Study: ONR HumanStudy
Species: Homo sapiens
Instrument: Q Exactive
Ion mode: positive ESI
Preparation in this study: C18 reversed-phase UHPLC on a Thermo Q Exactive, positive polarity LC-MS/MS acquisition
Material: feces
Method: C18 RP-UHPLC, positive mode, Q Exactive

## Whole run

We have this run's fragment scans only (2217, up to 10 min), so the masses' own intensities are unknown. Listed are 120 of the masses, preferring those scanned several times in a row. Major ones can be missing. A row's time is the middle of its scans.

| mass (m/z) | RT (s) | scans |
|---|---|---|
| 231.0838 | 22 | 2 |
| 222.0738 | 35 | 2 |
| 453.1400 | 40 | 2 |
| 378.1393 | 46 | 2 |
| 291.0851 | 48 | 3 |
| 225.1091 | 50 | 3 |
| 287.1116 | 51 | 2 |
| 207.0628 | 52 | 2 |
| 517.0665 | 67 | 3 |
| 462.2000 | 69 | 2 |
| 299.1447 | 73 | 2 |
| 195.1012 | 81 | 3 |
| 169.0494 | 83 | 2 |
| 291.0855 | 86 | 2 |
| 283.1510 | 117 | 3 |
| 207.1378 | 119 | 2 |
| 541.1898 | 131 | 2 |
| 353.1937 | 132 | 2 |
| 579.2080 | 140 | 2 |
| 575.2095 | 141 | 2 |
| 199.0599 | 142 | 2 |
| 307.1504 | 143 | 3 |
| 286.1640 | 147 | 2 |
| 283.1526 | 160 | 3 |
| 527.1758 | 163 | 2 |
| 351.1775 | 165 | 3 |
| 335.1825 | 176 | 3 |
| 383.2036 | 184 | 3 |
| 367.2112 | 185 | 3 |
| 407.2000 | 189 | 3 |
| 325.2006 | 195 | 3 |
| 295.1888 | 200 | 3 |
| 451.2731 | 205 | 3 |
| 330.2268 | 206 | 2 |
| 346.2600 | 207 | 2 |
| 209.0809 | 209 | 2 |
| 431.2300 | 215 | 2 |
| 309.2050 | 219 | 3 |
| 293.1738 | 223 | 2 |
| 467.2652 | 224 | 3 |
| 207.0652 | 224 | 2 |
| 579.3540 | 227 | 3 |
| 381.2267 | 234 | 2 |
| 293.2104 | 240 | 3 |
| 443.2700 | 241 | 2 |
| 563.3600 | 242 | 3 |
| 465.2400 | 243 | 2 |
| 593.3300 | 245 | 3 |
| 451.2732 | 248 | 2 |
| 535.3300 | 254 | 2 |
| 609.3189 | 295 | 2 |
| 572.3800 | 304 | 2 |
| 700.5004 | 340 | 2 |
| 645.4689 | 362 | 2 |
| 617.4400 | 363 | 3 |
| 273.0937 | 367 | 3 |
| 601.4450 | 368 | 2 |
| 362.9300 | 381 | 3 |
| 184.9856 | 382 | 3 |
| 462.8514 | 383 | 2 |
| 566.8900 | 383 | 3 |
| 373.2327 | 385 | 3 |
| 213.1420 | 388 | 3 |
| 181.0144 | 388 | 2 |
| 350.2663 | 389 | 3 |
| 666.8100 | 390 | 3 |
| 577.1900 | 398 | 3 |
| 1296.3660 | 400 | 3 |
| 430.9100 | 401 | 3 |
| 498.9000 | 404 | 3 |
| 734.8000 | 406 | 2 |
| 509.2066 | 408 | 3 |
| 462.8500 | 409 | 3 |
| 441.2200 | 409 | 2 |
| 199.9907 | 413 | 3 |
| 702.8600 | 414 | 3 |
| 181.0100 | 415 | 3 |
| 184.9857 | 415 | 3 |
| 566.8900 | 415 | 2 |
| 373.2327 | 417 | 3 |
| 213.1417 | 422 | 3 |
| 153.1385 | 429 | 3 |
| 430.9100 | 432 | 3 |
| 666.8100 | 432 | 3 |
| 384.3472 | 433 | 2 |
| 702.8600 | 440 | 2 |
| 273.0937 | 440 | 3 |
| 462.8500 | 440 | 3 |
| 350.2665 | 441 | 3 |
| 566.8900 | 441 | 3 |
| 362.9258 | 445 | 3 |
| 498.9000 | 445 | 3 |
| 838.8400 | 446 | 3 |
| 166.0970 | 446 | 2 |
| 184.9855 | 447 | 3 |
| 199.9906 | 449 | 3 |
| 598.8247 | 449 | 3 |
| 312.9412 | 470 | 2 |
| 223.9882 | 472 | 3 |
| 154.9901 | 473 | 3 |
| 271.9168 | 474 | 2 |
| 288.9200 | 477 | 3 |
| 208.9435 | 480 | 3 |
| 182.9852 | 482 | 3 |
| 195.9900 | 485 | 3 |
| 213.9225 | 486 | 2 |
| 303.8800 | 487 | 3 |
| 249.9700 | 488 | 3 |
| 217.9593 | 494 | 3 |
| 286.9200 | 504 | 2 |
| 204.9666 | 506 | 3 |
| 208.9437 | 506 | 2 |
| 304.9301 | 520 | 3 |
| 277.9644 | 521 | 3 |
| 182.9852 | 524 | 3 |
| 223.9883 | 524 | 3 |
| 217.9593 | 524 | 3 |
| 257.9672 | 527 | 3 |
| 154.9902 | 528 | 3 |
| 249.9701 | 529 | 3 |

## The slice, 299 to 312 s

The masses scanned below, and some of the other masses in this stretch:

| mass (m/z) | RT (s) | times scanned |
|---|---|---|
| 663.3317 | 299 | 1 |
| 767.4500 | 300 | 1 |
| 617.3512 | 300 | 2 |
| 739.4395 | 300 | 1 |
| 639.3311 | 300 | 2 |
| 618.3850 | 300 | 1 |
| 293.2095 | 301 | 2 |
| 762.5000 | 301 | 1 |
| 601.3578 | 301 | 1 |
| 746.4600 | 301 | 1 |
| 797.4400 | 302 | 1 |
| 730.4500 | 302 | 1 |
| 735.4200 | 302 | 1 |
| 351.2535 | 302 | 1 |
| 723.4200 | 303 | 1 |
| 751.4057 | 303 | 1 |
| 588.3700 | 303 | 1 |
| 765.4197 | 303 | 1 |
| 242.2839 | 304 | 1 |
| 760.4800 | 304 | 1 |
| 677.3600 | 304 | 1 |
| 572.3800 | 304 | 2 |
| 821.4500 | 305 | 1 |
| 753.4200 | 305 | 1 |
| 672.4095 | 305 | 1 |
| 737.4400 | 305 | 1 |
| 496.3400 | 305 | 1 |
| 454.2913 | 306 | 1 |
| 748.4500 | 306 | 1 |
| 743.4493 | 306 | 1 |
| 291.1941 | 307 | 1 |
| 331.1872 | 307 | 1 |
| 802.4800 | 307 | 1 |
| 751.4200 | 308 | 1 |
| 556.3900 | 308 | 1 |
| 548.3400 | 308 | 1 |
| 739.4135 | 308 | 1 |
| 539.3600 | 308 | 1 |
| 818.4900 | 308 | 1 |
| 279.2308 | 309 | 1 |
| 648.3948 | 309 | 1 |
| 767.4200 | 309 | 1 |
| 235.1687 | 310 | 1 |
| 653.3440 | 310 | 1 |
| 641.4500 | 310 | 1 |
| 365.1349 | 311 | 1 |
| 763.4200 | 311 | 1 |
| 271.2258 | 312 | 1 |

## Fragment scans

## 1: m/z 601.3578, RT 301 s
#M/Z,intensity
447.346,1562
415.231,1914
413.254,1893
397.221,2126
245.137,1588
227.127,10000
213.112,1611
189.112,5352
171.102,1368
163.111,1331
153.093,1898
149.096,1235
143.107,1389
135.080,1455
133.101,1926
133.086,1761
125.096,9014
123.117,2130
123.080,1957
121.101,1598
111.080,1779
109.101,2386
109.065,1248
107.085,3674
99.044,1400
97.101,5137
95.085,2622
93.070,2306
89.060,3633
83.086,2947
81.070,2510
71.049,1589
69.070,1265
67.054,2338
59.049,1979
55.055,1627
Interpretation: Ion formula C31H53O11+; adduct and structure open. Another ion of the same compound would help confirm this.
Fragment ions:
  447.346 C28H47O4+ loss of C3H6O7
  415.231 C21H35O8+ loss of C10H18O3
  413.254 C22H37O7+ loss of C9H16O4
  397.221 C21H33O7+
  245.137 C12H21O5+
  227.127 C12H19O4+
  213.112 C11H17O4+
  189.112 C9H17O4+
  171.102 C9H15O3+
  163.111 C11H15O+
  149.096 C10H13O+
  143.107 C8H15O2+
  133.101 C10H13+
  133.086 C6H13O3+
  123.117 C9H15+
  121.101 C9H13+
  111.080 C7H11O+
  109.101 C8H13+
  109.065 C7H9O+
  107.085 C8H11+
  99.044 C5H7O2+
  97.101 C7H13+
  95.085 C7H11+
  93.070 C7H9+
  89.060 C4H9O2+
  83.086 C6H11+
  81.070 C6H9+
  71.049 C4H7O+
  69.070 C5H9+
  67.054 C5H7+
  59.049 C3H7O+
  55.055 C4H7+

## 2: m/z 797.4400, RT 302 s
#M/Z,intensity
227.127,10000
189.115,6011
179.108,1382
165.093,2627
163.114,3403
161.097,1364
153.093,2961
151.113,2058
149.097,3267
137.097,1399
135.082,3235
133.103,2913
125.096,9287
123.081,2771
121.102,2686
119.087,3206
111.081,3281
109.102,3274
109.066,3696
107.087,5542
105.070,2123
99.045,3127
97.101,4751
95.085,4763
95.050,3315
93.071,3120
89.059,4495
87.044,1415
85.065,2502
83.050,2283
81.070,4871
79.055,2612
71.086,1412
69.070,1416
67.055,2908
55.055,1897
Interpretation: By mass alone: 151.113 C10H15O+, 137.097 C9H13O+, 121.102 C9H13+, 111.081 C7H11O+, 109.102 C8H13+, 109.066 C7H9O+, 107.087 C8H11+, 105.070 C8H9+, 99.045 C5H7O2+, 97.101 C7H13+, 95.085 C7H11+, 93.071 C7H9+, 89.059 C4H9O2+, 87.044 C4H7O2+, 81.070 C6H9+, 79.055 C6H7+, 71.086 C5H11+, 69.070 C5H9+, 67.055 C5H7+, 55.055 C4H7+. No formula scored well. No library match.

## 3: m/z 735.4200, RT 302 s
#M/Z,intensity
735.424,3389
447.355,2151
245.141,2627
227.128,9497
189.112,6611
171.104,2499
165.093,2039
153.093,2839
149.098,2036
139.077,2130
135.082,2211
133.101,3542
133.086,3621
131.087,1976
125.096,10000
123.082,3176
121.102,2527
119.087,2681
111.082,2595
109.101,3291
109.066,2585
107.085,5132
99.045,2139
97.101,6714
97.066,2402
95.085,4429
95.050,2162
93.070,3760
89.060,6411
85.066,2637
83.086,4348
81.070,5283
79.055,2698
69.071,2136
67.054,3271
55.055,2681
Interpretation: By mass alone: 133.101 C10H13+, 121.102 C9H13+, 111.082 C7H11O+, 109.101 C8H13+, 109.066 C7H9O+, 107.085 C8H11+, 99.045 C5H7O2+, 97.101 C7H13+, 97.066 C6H9O+, 95.085 C7H11+, 95.050 C6H7O+, 93.070 C7H9+, 89.060 C4H9O2+, 83.086 C6H11+, 81.070 C6H9+, 79.055 C6H7+, 69.071 C5H9+, 67.054 C5H7+, 55.055 C4H7+. No formula scored well. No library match.

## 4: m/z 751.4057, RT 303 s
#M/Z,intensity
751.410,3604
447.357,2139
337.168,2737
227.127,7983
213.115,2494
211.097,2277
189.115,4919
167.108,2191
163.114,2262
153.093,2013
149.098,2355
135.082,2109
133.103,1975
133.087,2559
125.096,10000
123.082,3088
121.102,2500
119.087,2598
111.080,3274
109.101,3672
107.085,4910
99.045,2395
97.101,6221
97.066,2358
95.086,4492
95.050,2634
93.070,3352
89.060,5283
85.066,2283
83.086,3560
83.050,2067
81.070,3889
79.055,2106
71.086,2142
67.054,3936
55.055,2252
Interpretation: By mass alone: 121.102 C9H13+, 109.101 C8H13+, 107.085 C8H11+, 99.045 C5H7O2+, 97.101 C7H13+, 95.086 C7H11+, 95.050 C6H7O+, 93.070 C7H9+, 89.060 C4H9O2+, 83.086 C6H11+, 81.070 C6H9+, 79.055 C6H7+, 71.086 C5H11+, 67.054 C5H7+, 55.055 C4H7+. No formula scored well. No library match.

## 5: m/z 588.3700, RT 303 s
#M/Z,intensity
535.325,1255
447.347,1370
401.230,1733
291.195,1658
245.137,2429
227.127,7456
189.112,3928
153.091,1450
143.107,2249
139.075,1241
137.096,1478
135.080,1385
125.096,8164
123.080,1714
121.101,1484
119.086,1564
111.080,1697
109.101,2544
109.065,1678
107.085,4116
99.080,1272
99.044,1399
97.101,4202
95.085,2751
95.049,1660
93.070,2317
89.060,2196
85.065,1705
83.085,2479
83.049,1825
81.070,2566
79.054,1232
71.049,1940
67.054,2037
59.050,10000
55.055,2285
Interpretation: Ion C30H54NO10+, likely [M+NH4]+ of C30H50O10; structure open. A better scan would help confirm this.
Fragment ions:
  535.325 C30H47O8+ loss of 2 H2O + NH3
  447.347 C28H47O4+ loss of C2H7NO6
  291.195 C18H27O3+
  245.137 C12H21O5+
  227.127 C12H19O4+
  189.112 C9H17O4+
  153.091 C9H13O2+
  143.107 C8H15O2+
  139.075 C8H11O2+
  137.096 C9H13O+
  121.101 C9H13+
  119.086 C9H11+
  111.080 C7H11O+
  109.101 C8H13+
  109.065 C7H9O+
  107.085 C8H11+
  99.080 C6H11O+
  99.044 C5H7O2+
  97.101 C7H13+
  95.085 C7H11+
  95.049 C6H7O+
  93.070 C7H9+
  89.060 C4H9O2+
  85.065 C5H9O+
  83.085 C6H11+
  83.049 C5H7O+
  81.070 C6H9+
  79.054 C6H7+
  71.049 C4H7O+
  67.054 C5H7+
  59.050 C3H7O+
  55.055 C4H7+

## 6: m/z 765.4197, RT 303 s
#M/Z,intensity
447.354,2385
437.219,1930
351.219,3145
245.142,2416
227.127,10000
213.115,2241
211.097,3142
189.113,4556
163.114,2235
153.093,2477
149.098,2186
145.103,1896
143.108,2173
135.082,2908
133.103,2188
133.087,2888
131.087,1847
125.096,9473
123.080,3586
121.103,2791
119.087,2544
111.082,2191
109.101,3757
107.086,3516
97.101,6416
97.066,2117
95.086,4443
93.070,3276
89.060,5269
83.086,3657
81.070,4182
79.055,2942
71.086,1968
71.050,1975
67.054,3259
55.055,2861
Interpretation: By mass alone: 143.108 C8H15O2+, 121.103 C9H13+, 111.082 C7H11O+, 107.086 C8H11+, 97.101 C7H13+, 97.066 C6H9O+, 95.086 C7H11+, 93.070 C7H9+, 89.060 C4H9O2+, 83.086 C6H11+, 81.070 C6H9+, 79.055 C6H7+, 71.086 C5H11+, 67.054 C5H7+, 55.055 C4H7+. No formula scored well. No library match.

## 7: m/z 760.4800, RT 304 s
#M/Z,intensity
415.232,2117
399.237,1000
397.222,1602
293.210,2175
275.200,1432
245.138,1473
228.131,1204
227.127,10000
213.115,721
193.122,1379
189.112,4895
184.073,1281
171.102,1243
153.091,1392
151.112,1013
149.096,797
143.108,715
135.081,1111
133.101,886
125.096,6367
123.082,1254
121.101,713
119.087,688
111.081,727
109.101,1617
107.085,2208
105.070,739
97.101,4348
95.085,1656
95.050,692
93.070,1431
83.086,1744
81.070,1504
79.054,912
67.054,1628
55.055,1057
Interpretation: Ion C39H70NO13+, likely [M+NH4]+ of C39H66O13; structure open. A better scan would help confirm this.
Fragment ions:
  415.232 C21H35O8+
  399.237 C21H35O7+
  397.222 C21H33O7+
  293.210 C18H29O3+
  275.200 C18H27O2+
  245.138 C12H21O5+
  227.127 C12H19O4+
  193.122 C12H17O2+
  189.112 C9H17O4+
  171.102 C9H15O3+
  153.091 C9H13O2+
  151.112 C10H15O+
  149.096 C10H13O+
  133.101 C10H13+
  121.101 C9H13+
  111.081 C7H11O+
  109.101 C8H13+
  107.085 C8H11+
  105.070 C8H9+
  97.101 C7H13+
  95.085 C7H11+
  95.050 C6H7O+
  93.070 C7H9+
  83.086 C6H11+
  81.070 C6H9+
  79.054 C6H7+
  67.054 C5H7+
  55.055 C4H7+

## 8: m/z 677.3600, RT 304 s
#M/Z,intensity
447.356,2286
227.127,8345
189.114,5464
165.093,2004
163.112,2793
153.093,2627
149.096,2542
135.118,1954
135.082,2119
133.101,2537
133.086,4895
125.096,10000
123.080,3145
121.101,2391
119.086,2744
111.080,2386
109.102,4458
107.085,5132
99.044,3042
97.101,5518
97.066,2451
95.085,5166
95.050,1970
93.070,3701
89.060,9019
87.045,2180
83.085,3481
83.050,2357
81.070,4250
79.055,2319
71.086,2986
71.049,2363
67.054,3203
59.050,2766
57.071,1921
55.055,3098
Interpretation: By mass alone: 133.101 C10H13+, 121.101 C9H13+, 119.086 C9H11+, 109.102 C8H13+, 107.085 C8H11+, 97.101 C7H13+, 97.066 C6H9O+, 95.085 C7H11+, 93.070 C7H9+, 89.060 C4H9O2+, 87.045 C4H7O2+, 83.085 C6H11+, 81.070 C6H9+, 79.055 C6H7+, 71.086 C5H11+, 67.054 C5H7+, 59.050 C3H7O+, 57.071 C4H9+, 55.055 C4H7+. No formula scored well. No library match.

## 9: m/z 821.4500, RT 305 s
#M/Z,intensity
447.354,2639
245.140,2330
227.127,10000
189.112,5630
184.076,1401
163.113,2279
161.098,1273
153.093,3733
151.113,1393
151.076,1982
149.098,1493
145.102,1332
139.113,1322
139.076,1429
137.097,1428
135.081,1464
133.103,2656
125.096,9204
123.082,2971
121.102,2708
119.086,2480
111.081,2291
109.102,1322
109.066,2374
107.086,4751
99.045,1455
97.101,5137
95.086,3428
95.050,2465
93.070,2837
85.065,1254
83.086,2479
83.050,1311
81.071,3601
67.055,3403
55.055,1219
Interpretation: By mass alone: 163.113 C11H15O+, 137.097 C9H13O+, 121.102 C9H13+, 119.086 C9H11+, 111.081 C7H11O+, 109.102 C8H13+, 109.066 C7H9O+, 107.086 C8H11+, 97.101 C7H13+, 95.086 C7H11+, 93.070 C7H9+, 83.086 C6H11+, 81.071 C6H9+, 67.055 C5H7+, 55.055 C4H7+. No formula scored well. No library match.

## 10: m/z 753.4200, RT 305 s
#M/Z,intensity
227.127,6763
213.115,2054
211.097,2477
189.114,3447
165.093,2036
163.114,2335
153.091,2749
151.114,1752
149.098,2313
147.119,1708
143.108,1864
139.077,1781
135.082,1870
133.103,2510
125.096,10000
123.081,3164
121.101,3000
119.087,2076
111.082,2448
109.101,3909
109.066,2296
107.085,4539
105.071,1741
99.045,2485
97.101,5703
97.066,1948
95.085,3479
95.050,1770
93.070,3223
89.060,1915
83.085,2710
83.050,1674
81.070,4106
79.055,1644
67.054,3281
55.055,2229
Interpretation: By mass alone: 121.101 C9H13+, 111.082 C7H11O+, 109.101 C8H13+, 109.066 C7H9O+, 107.085 C8H11+, 105.071 C8H9+, 99.045 C5H7O2+, 97.101 C7H13+, 97.066 C6H9O+, 95.085 C7H11+, 95.050 C6H7O+, 93.070 C7H9+, 89.060 C4H9O2+, 83.085 C6H11+, 81.070 C6H9+, 79.055 C6H7+, 67.054 C5H7+, 55.055 C4H7+. No formula scored well. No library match.

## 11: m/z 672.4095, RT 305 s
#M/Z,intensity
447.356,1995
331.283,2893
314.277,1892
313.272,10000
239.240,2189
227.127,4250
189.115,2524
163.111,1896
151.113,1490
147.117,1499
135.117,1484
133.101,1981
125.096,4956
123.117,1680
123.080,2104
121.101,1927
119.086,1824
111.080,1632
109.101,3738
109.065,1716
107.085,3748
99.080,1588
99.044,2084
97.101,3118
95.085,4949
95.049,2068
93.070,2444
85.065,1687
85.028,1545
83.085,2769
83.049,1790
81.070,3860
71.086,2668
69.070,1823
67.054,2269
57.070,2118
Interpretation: Ion formula probably C31H62NO14+. A better scan would help confirm this.
Fragment ions:
  331.283 C19H39O4+
  313.272 C19H37O3+
  227.127 C12H19O4+
  163.111 C11H15O+
  147.117 C11H15+
  135.117 C10H15+
  133.101 C10H13+
  123.117 C9H15+
  121.101 C9H13+
  119.086 C9H11+
  111.080 C7H11O+
  109.101 C8H13+
  109.065 C7H9O+
  107.085 C8H11+
  99.080 C6H11O+
  99.044 C5H7O2+
  97.101 C7H13+
  95.085 C7H11+
  95.049 C6H7O+
  93.070 C7H9+
  85.065 C5H9O+
  85.028 C4H5O2+
  83.085 C6H11+
  83.049 C5H7O+
  81.070 C6H9+
  71.086 C5H11+
  69.070 C5H9+
  67.054 C5H7+
  57.070 C4H9+

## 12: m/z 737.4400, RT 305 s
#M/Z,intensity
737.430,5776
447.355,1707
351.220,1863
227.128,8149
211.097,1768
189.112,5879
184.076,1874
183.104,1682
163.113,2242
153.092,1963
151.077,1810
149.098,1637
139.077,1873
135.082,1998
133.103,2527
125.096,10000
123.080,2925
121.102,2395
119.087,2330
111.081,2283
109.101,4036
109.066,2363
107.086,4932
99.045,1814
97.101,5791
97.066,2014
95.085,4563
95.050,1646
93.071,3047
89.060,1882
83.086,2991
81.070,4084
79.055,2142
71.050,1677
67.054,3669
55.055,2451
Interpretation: Ion formula probably C40H65O12+. A better scan would help confirm this.
Fragment ions:
  227.128 C12H19O4+
  211.097 C11H15O4+
  189.112 C9H17O4+
  153.092 C9H13O2+
  121.102 C9H13+
  119.087 C9H11+
  111.081 C7H11O+
  109.101 C8H13+
  109.066 C7H9O+
  107.086 C8H11+
  99.045 C5H7O2+
  97.101 C7H13+
  97.066 C6H9O+
  95.085 C7H11+
  95.050 C6H7O+
  93.071 C7H9+
  89.060 C4H9O2+
  83.086 C6H11+
  81.070 C6H9+
  79.055 C6H7+
  71.050 C4H7O+
  67.054 C5H7+
  55.055 C4H7+

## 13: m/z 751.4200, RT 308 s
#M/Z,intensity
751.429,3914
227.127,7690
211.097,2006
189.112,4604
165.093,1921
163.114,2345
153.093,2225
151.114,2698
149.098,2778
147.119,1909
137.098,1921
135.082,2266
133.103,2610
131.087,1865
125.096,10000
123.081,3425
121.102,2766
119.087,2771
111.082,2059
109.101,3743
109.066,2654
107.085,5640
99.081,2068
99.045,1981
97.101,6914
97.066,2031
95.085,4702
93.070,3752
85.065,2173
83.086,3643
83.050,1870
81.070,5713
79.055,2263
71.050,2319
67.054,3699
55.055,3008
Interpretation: By mass alone: 121.102 C9H13+, 111.082 C7H11O+, 109.101 C8H13+, 109.066 C7H9O+, 107.085 C8H11+, 99.045 C5H7O2+, 97.101 C7H13+, 95.085 C7H11+, 93.070 C7H9+, 83.086 C6H11+, 81.070 C6H9+, 79.055 C6H7+, 67.054 C5H7+, 55.055 C4H7+. No formula scored well. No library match.

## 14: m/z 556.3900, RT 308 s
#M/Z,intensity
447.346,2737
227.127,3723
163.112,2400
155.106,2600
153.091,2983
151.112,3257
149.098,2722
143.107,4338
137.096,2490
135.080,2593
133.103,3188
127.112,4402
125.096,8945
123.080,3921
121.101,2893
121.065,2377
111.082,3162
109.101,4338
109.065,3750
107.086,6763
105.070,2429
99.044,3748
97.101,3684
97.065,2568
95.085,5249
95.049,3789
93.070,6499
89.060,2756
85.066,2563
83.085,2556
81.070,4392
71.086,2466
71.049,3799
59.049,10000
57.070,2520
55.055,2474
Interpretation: By mass alone: 121.101 C9H13+, 111.082 C7H11O+, 109.101 C8H13+, 107.086 C8H11+, 105.070 C8H9+, 97.101 C7H13+, 95.085 C7H11+, 93.070 C7H9+, 89.060 C4H9O2+, 85.066 C5H9O+, 83.085 C6H11+, 81.070 C6H9+, 71.086 C5H11+, 59.049 C3H7O+, 57.070 C4H9+, 55.055 C4H7+. No formula scored well. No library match.

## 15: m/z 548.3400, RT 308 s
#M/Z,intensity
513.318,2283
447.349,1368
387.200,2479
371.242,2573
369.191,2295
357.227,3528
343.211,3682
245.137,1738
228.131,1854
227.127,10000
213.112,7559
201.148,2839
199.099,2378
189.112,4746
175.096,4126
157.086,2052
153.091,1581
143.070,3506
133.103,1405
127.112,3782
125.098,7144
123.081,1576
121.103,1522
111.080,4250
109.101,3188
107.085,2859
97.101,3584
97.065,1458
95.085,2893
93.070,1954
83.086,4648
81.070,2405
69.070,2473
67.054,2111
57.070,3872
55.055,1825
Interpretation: Ion formula probably C27H50NO10+.
Fragment ions:
  387.200 C19H31O8+ loss of C8H19NO2
  371.242 C20H35O6+ loss of C7H15NO4
  357.227 C19H33O6+ loss of C8H17NO4
  343.211 C18H31O6+
  245.137 C12H21O5+
  227.127 C12H19O4+
  213.112 C11H17O4+
  201.148 C11H21O3+
  189.112 C9H17O4+
  175.096 C8H15O4+
  157.086 C8H13O3+
  153.091 C9H13O2+
  143.070 C7H11O3+
  127.112 C8H15O+
  111.080 C7H11O+
  109.101 C8H13+
  107.085 C8H11+
  97.101 C7H13+
  97.065 C6H9O+
  95.085 C7H11+
  93.070 C7H9+
  83.086 C6H11+
  81.070 C6H9+
  69.070 C5H9+
  67.054 C5H7+
  57.070 C4H9+
  55.055 C4H7+

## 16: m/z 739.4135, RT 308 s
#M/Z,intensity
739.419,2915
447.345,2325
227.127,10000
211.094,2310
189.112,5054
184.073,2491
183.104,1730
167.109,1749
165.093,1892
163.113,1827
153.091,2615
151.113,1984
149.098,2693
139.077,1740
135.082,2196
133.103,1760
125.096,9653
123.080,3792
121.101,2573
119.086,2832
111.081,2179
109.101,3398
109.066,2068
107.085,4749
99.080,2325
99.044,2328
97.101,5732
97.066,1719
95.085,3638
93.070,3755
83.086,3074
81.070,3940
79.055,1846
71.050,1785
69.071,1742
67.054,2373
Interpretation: By mass alone: 121.101 C9H13+, 119.086 C9H11+, 111.081 C7H11O+, 109.101 C8H13+, 109.066 C7H9O+, 107.085 C8H11+, 97.101 C7H13+, 97.066 C6H9O+, 95.085 C7H11+, 93.070 C7H9+, 83.086 C6H11+, 81.070 C6H9+, 79.055 C6H7+, 69.071 C5H9+, 67.054 C5H7+. Candidate ion formulas, none certain: C35H63O16+ 0.08. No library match.

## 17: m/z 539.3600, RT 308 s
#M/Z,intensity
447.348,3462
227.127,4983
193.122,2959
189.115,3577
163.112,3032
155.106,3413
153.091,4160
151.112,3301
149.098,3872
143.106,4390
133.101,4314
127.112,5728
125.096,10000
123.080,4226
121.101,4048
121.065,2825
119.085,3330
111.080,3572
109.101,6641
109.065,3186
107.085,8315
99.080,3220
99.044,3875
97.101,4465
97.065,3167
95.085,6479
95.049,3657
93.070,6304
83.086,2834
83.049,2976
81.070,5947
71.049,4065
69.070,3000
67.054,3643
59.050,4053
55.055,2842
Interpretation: Ion formula probably C30H51O8+. A better scan would help confirm this.
Fragment ions:
  447.348 C28H47O4+ loss of C2H4O4
  227.127 C12H19O4+
  193.122 C12H17O2+
  163.112 C11H15O+
  155.106 C9H15O2+
  153.091 C9H13O2+
  151.112 C10H15O+
  143.106 C8H15O2+
  133.101 C10H13+
  127.112 C8H15O+
  121.101 C9H13+
  121.065 C8H9O+
  119.085 C9H11+
  111.080 C7H11O+
  109.101 C8H13+
  109.065 C7H9O+
  107.085 C8H11+
  99.080 C6H11O+
  99.044 C5H7O2+
  97.101 C7H13+
  97.065 C6H9O+
  95.085 C7H11+
  95.049 C6H7O+
  93.070 C7H9+
  83.086 C6H11+
  83.049 C5H7O+
  81.070 C6H9+
  71.049 C4H7O+
  69.070 C5H9+
  67.054 C5H7+
  59.050 C3H7O+
  55.055 C4H7+

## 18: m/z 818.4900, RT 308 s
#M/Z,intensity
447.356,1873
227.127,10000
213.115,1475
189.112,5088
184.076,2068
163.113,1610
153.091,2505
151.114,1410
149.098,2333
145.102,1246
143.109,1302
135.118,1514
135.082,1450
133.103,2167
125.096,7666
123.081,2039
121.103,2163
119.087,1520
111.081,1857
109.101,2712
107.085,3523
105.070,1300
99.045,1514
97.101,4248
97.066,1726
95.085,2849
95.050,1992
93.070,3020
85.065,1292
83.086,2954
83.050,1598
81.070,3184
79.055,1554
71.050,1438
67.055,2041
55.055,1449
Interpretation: By mass alone: 121.103 C9H13+, 111.081 C7H11O+, 109.101 C8H13+, 107.085 C8H11+, 105.070 C8H9+, 97.101 C7H13+, 95.085 C7H11+, 93.070 C7H9+, 83.086 C6H11+, 81.070 C6H9+, 79.055 C6H7+, 67.055 C5H7+, 55.055 C4H7+. No formula scored well. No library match.

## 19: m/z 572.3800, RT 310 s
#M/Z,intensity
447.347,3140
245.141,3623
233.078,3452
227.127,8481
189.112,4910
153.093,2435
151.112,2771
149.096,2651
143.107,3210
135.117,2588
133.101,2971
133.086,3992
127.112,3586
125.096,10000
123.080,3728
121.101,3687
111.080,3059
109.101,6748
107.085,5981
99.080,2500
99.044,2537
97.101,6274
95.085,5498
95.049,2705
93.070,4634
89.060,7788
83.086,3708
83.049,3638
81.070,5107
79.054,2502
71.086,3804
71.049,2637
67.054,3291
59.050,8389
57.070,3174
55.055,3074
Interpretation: By mass alone: 135.117 C10H15+, 133.101 C10H13+, 121.101 C9H13+, 109.101 C8H13+, 107.085 C8H11+, 97.101 C7H13+, 95.085 C7H11+, 93.070 C7H9+, 89.060 C4H9O2+, 83.086 C6H11+, 81.070 C6H9+, 79.054 C6H7+, 71.086 C5H11+, 67.054 C5H7+, 59.050 C3H7O+, 57.070 C4H9+, 55.055 C4H7+. Candidate ion formulas, none certain: C30H54NO9+ 0.24. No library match.

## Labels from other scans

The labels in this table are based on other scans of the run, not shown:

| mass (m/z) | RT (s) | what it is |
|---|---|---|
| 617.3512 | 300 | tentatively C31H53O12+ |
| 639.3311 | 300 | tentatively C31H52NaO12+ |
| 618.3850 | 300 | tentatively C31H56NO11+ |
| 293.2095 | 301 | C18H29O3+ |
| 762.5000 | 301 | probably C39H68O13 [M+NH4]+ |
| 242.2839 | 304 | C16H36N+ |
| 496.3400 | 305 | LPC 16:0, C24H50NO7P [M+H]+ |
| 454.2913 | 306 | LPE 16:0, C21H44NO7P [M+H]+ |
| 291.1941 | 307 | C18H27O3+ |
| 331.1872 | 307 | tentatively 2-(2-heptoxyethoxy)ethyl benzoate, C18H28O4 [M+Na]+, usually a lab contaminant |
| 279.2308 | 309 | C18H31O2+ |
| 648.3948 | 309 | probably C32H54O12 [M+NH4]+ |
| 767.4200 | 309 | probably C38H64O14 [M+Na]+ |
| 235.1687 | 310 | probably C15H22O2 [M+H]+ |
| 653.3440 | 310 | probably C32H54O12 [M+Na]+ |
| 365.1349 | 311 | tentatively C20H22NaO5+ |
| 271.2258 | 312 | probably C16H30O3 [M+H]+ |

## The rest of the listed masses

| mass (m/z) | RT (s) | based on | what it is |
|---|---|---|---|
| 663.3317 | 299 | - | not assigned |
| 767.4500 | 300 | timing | probably [M+Na]+ of the molecule that gives 762.5000 (C39H68O13) |
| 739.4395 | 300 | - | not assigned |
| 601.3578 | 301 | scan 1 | probably C31H53O11+ |
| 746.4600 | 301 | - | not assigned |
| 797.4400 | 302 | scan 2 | not assigned |
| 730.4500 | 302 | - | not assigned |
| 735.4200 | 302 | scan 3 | not assigned |
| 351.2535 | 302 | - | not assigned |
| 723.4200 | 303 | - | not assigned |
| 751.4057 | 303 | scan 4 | not assigned |
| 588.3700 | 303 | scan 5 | probably C30H50O10 [M+NH4]+ |
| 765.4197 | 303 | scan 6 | not assigned |
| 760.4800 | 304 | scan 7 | probably C39H66O13 [M+NH4]+ |
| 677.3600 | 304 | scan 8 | not assigned |
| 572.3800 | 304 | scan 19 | not assigned |
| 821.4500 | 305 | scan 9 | not assigned |
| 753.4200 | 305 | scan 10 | not assigned |
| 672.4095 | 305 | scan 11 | tentatively C31H62NO14+ |
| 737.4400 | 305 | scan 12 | tentatively C40H65O12+ |
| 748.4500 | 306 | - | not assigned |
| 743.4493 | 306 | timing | probably [M+H]+ of the molecule that gives 760.4800 (C39H66O13) |
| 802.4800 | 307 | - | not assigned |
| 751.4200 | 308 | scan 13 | not assigned |
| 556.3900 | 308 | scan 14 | not assigned |
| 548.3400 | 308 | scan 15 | tentatively C27H50NO10+ |
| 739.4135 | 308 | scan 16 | not assigned |
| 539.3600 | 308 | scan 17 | tentatively C30H51O8+ |
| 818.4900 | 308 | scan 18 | not assigned |
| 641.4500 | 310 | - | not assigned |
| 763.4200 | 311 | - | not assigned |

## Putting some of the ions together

- At 301 s, 2 masses probably come from one molecule, C39H68O13: 762.5000 [M+NH4]+ and 767.4500 [M+Na]+.
- At 304 s, 2 masses probably come from one molecule, C39H66O13: 760.4800 [M+NH4]+ and 743.4493 [M+H]+.